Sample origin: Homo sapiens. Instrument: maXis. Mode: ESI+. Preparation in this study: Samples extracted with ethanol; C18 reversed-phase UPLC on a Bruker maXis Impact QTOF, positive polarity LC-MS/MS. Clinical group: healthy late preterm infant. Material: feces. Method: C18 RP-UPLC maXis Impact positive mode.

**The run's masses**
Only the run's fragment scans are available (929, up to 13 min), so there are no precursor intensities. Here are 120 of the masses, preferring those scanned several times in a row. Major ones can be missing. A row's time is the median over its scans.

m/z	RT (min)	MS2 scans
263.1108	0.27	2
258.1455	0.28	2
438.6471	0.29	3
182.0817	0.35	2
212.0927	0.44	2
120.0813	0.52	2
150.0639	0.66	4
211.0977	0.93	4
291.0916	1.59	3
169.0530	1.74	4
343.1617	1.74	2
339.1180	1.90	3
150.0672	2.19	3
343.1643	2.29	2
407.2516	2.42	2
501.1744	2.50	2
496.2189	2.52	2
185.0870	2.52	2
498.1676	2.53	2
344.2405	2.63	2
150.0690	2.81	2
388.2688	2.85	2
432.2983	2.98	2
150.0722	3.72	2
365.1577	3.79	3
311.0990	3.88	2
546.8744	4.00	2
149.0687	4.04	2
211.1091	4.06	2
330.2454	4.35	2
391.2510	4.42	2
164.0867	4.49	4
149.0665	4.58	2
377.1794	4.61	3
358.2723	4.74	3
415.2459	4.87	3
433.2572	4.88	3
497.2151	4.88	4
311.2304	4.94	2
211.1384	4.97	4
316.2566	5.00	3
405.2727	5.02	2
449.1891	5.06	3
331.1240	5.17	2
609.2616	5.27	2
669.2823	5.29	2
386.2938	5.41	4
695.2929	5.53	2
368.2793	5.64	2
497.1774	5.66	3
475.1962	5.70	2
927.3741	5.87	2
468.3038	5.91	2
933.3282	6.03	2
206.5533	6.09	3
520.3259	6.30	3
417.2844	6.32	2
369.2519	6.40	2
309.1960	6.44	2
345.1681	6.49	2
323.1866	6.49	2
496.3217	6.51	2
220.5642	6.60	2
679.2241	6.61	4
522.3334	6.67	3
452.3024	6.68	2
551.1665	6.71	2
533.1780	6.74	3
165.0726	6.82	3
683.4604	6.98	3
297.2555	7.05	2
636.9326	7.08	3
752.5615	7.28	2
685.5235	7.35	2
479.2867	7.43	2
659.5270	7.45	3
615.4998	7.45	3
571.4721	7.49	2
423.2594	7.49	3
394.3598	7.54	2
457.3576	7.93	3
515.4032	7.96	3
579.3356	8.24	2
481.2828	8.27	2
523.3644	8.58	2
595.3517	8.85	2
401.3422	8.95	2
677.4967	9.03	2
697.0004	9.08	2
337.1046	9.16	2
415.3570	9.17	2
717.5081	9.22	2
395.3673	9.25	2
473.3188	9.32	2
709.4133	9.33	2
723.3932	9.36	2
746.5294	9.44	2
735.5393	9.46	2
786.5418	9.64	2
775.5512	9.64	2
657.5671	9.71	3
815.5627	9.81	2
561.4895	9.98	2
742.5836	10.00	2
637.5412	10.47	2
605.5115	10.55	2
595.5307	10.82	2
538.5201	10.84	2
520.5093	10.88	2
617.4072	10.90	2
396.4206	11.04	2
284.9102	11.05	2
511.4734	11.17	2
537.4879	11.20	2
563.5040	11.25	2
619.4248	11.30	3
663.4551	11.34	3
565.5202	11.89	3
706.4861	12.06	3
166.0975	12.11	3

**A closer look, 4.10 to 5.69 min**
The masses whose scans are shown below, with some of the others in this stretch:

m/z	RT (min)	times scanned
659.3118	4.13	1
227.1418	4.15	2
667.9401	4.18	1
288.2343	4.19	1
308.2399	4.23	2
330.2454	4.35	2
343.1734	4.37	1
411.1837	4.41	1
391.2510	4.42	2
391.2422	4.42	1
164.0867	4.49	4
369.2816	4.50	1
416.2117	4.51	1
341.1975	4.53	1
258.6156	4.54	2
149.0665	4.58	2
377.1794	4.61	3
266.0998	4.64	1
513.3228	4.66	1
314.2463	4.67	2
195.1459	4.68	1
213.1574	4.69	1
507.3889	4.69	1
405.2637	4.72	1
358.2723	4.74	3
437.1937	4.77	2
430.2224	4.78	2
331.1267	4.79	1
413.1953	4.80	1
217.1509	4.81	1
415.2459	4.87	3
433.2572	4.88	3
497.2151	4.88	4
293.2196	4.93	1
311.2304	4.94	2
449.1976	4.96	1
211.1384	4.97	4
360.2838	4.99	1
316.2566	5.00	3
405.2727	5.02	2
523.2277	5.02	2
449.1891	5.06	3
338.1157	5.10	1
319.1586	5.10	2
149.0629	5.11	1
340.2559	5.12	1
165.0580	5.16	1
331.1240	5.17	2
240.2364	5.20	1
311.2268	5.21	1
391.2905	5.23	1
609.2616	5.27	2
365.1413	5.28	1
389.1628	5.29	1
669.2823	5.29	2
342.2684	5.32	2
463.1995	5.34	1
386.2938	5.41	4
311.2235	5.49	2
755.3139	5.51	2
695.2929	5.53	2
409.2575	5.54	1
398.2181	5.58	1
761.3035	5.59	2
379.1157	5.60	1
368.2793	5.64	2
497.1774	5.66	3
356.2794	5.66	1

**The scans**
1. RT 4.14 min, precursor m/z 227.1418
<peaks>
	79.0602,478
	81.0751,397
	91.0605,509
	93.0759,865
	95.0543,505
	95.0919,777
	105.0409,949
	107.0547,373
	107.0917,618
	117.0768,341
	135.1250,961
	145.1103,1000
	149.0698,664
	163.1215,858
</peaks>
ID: No formula scored well. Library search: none.

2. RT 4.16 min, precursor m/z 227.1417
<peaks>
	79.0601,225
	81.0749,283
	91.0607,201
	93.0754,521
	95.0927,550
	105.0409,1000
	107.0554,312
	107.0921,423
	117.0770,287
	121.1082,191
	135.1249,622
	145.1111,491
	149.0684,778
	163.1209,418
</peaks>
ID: No formula scored well. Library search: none.

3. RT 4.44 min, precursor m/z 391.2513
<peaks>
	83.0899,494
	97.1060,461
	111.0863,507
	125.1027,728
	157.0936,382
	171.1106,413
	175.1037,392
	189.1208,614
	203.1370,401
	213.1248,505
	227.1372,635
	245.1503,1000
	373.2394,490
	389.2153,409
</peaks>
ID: Losses from the precursor: H2O to 373.2394. No formula scored well. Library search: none.

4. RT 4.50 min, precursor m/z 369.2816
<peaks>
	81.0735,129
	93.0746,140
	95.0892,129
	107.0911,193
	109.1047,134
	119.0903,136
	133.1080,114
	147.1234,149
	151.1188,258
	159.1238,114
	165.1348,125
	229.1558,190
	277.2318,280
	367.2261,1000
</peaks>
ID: By mass alone: 147.1234 C5H15N4O+. No formula scored well. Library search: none.

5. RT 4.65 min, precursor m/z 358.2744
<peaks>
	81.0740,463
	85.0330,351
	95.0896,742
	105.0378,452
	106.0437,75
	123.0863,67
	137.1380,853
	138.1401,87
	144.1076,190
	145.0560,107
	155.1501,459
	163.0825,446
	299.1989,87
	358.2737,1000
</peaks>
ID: Losses from the precursor: C3H9N to 299.1989. Ion formula probably C23H36NO2+. Another ion of the same compound would help confirm this. Some main peaks are unassigned, so the spectrum may be mixed.

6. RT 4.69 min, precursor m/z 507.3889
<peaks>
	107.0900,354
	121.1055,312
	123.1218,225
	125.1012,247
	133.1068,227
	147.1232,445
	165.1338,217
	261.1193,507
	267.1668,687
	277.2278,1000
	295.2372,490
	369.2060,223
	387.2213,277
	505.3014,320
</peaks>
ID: By mass alone: 147.1232 C5H15N4O+. No formula scored well. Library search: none.

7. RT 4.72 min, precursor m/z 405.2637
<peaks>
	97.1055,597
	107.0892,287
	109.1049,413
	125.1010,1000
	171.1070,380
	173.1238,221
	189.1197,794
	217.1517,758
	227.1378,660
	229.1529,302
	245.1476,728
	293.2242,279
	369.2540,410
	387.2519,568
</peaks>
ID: Losses from the precursor: H2O to 387.2519. Composition C24H37O5+; not identified further. This scan alone may not settle the call. Some main peaks are unassigned, so the spectrum may be mixed.

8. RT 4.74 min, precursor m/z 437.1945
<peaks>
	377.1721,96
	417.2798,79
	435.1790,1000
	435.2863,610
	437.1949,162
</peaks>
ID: Ion formula probably C24H30NaO6+.

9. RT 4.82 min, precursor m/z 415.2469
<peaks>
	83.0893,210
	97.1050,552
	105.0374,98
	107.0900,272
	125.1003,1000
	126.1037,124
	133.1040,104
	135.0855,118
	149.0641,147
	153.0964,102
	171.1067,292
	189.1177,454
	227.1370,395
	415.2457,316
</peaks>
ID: Ion formula probably C23H36NaO5+. Another ion of the same compound would help confirm this. Some main peaks are unassigned, so the spectrum may be mixed.

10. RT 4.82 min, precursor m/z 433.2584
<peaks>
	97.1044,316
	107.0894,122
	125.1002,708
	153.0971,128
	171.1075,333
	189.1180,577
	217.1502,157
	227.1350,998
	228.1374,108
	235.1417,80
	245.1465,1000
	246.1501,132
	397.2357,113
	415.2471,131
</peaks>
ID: Losses from the precursor: H2O to 415.2471, 2 H2O to 397.2357. No formula scored well. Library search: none.

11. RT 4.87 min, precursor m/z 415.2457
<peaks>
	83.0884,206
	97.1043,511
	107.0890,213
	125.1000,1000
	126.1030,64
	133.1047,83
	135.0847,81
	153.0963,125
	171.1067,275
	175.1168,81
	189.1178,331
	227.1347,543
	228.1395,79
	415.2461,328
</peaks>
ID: Ion formula probably C23H36NaO5+. Another ion of the same compound would help confirm this. Some main peaks are unassigned, so the spectrum may be mixed.

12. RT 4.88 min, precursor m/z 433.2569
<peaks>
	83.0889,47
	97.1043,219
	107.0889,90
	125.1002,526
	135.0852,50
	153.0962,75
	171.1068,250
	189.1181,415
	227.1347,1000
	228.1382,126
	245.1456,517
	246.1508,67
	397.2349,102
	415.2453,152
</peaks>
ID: Losses from the precursor: H2O to 415.2453, 2 H2O to 397.2349. No formula scored well. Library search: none.

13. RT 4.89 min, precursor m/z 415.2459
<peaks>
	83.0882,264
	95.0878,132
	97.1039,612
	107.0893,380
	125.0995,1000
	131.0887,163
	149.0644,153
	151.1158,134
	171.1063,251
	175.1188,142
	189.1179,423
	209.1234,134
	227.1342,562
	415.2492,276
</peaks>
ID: Ion formula probably C23H36NaO5+. Another ion of the same compound would help confirm this. Some main peaks are unassigned, so the spectrum may be mixed.

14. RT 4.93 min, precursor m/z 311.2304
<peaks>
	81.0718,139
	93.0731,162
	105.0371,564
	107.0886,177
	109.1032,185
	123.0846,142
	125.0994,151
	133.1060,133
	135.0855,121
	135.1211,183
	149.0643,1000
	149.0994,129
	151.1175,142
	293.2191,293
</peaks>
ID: Losses from the precursor: H2O to 293.2191. No formula scored well. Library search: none.

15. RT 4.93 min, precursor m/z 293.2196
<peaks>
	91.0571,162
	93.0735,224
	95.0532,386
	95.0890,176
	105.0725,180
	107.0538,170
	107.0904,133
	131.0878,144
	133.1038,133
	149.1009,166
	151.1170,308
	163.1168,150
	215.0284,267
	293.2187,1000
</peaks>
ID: No formula scored well. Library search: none.

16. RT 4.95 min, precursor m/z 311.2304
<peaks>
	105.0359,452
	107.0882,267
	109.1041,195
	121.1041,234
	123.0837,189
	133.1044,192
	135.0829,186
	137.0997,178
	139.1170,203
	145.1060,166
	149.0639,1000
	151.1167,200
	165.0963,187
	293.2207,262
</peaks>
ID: Losses from the precursor: H2O to 293.2207. No formula scored well. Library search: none.

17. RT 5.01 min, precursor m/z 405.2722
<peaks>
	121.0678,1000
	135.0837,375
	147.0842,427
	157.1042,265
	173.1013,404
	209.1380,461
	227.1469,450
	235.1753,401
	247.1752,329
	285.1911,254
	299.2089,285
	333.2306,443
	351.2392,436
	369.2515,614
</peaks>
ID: Losses from the precursor: 2 H2O to 369.2515, 3 H2O to 351.2392. No formula scored well. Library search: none.

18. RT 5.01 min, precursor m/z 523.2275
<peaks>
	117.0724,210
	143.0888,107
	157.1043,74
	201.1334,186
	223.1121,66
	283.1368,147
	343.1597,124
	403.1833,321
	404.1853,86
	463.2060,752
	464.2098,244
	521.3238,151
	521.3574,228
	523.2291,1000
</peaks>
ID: Losses from the precursor: C2H4O2 to 463.2060. No formula scored well. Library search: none.

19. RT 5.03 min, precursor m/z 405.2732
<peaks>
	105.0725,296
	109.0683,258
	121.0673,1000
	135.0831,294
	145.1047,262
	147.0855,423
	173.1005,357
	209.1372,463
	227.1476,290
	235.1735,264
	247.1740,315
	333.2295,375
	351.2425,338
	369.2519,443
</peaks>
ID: Losses from the precursor: 2 H2O to 369.2519, 3 H2O to 351.2425. No formula scored well. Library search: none.

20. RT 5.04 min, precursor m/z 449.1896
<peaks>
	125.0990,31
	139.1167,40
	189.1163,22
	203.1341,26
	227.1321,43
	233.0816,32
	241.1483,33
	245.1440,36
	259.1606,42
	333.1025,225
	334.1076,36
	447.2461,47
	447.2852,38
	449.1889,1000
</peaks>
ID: No formula scored well. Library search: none.

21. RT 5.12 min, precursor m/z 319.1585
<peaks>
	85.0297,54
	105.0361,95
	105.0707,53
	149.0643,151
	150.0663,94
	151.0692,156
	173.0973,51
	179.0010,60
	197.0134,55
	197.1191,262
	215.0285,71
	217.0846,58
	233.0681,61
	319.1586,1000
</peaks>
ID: By mass alone: 105.0707 C8H9+, 85.0297 C4H5O2+. No formula scored well. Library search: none.

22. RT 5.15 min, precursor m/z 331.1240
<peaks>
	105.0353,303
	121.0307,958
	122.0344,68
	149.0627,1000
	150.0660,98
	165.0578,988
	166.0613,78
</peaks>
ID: Candidate ion formulas, none certain: C16H19N4O2S+ 0.18. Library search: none.

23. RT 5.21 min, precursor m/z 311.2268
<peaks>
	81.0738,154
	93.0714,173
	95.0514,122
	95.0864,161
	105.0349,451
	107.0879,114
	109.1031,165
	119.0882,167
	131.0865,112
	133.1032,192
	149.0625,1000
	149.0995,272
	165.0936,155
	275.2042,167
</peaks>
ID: Losses from the precursor: 2 H2O to 275.2042. By mass alone: 95.0864 C7H11+. No formula scored well. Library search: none.

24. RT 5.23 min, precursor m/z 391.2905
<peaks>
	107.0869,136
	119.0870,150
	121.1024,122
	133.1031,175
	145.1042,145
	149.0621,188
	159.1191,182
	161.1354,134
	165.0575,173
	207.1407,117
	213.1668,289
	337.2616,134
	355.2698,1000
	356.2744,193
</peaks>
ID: Losses from the precursor: 2 H2O to 355.2698. By mass alone: 121.1024 C9H13+, 119.0870 C9H11+, 107.0869 C8H11+. No formula scored well. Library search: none.

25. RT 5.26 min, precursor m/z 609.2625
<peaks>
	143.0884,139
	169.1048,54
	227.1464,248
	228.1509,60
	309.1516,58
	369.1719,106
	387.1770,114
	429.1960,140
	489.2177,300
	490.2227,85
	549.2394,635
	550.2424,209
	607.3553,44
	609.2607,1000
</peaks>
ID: Losses from the precursor: C2H4O2 to 549.2394, C6H12O6 to 429.1960. No formula scored well. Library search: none.

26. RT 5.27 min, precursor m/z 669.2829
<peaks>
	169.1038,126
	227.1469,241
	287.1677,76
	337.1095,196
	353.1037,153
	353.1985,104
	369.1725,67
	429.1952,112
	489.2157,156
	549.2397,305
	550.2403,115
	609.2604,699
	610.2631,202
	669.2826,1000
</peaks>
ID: Losses from the precursor: C2H4O2 to 609.2604, C6H12O6 to 489.2157. No formula scored well. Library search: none.

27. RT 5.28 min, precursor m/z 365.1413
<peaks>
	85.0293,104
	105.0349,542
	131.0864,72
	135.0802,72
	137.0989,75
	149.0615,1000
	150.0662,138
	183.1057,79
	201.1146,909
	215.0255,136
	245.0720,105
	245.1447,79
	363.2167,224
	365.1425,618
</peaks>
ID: By mass alone: 131.0864 C10H11+, 85.0293 C4H5O2+. No formula scored well. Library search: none.

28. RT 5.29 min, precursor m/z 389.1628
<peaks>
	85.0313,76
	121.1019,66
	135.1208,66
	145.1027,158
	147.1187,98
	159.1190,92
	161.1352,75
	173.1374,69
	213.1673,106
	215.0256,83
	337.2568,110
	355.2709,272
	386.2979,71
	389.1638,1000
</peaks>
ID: By mass alone: 121.1019 C9H13+. No formula scored well. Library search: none.

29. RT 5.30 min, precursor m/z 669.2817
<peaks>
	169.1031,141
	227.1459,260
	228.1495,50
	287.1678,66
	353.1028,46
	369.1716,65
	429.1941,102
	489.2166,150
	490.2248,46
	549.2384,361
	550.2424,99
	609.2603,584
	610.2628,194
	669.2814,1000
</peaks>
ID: Ion C36H40F3N2O7+; neutral C36H39F3N2O7, RDBE 17; structure open.

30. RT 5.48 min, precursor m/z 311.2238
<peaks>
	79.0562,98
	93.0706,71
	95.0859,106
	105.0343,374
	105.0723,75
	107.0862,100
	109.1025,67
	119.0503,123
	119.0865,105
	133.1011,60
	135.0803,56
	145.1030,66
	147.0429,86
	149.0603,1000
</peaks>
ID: Fragments: 149.0603 C9H9O2+, 119.0503 C8H7O+, 105.0343 C7H5O+. Composition C18H31O4+; not identified further. Confidence 0.99.

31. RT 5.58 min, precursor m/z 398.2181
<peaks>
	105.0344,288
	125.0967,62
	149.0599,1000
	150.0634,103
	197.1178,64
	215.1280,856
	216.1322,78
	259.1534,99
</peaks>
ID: Fragments: 215.1280 C11H19O4+, 149.0599 C9H9O2+. Ion C20H32NO7+, likely [M+NH4]+ of C20H28O7; structure open. Confidence 0.96. Class: Benzene and substituted derivatives.
Structure candidates for C20H28O7 [M+NH4]+, most likely first:
O=C(O)CCCCCCCC(=O)OCCOCCOC(=O)c1ccccc1 (in silico), p=20%
other, p=80%

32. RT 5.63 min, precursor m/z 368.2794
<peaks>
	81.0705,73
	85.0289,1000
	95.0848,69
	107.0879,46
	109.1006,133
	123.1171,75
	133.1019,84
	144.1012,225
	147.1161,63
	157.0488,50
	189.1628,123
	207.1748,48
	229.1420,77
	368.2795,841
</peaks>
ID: Peaks explained: 189.1628 C14H21+, 144.1012 C7H14NO2+, 109.1006 C8H13+, 85.0289 C4H5O2+. Level 3: CAR 14:2 | C21H37NO4 | [M+H]+.

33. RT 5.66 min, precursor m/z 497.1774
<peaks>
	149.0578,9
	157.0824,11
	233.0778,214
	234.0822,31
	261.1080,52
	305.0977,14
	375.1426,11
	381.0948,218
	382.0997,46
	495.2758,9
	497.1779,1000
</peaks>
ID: Assigned ions: 381.0948 C19H18NaO7+, 305.0977 C14H18NaO6+, 261.1080 C13H18NaO4+, 233.0778 C11H14NaO4+, 149.0578 C7H10NaO2+. Ion C25H30NaO9+, likely [M+Na]+ of C25H30O9; structure open. Confidence 0.92. Class: Benzene and substituted derivatives.

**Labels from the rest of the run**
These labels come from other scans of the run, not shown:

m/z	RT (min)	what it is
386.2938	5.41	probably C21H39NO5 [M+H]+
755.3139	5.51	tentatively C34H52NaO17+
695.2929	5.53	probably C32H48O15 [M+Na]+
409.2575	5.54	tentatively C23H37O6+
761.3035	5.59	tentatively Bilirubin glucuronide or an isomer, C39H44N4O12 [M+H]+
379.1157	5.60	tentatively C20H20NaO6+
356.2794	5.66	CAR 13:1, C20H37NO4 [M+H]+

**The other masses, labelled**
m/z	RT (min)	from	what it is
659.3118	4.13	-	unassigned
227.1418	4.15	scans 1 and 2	unassigned
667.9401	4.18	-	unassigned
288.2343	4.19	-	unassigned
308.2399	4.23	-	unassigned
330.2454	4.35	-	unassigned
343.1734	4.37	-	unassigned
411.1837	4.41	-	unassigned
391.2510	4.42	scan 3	unassigned
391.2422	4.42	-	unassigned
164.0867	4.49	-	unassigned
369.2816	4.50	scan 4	unassigned
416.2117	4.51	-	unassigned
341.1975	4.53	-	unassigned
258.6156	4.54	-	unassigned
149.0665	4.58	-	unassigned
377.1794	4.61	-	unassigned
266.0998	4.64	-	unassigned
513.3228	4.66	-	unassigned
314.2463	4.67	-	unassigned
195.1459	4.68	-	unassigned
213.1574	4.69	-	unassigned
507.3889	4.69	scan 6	unassigned
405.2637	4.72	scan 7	probably C24H37O5+ (the spectrum may be mixed)
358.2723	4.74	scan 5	tentatively C23H36NO2+ (the spectrum may be mixed)
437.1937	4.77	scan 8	tentatively C24H30NaO6+
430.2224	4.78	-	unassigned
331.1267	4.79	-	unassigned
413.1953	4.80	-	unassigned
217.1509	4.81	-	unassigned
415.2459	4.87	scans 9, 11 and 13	tentatively C23H36NaO5+ (the spectrum may be mixed)
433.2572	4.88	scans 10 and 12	unassigned
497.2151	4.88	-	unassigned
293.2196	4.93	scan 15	unassigned
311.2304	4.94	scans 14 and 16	unassigned
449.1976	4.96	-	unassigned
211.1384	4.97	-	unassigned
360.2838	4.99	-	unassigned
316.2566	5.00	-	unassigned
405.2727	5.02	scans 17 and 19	unassigned
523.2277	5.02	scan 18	unassigned
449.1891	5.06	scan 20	unassigned
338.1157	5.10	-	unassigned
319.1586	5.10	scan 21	unassigned
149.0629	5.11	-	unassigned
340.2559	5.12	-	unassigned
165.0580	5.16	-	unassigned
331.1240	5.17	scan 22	unassigned
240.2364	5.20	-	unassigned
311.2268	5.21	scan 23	unassigned
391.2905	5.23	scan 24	unassigned
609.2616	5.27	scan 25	unassigned
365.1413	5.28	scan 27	unassigned
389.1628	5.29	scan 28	unassigned
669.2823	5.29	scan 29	C36H40F3N2O7+
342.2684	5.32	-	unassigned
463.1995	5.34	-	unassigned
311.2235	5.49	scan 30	C18H31O4+
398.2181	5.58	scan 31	probably C20H28O7 [M+NH4]+
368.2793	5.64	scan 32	CAR 14:2, C21H37NO4 [M+H]+
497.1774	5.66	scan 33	probably C25H30O9 [M+Na]+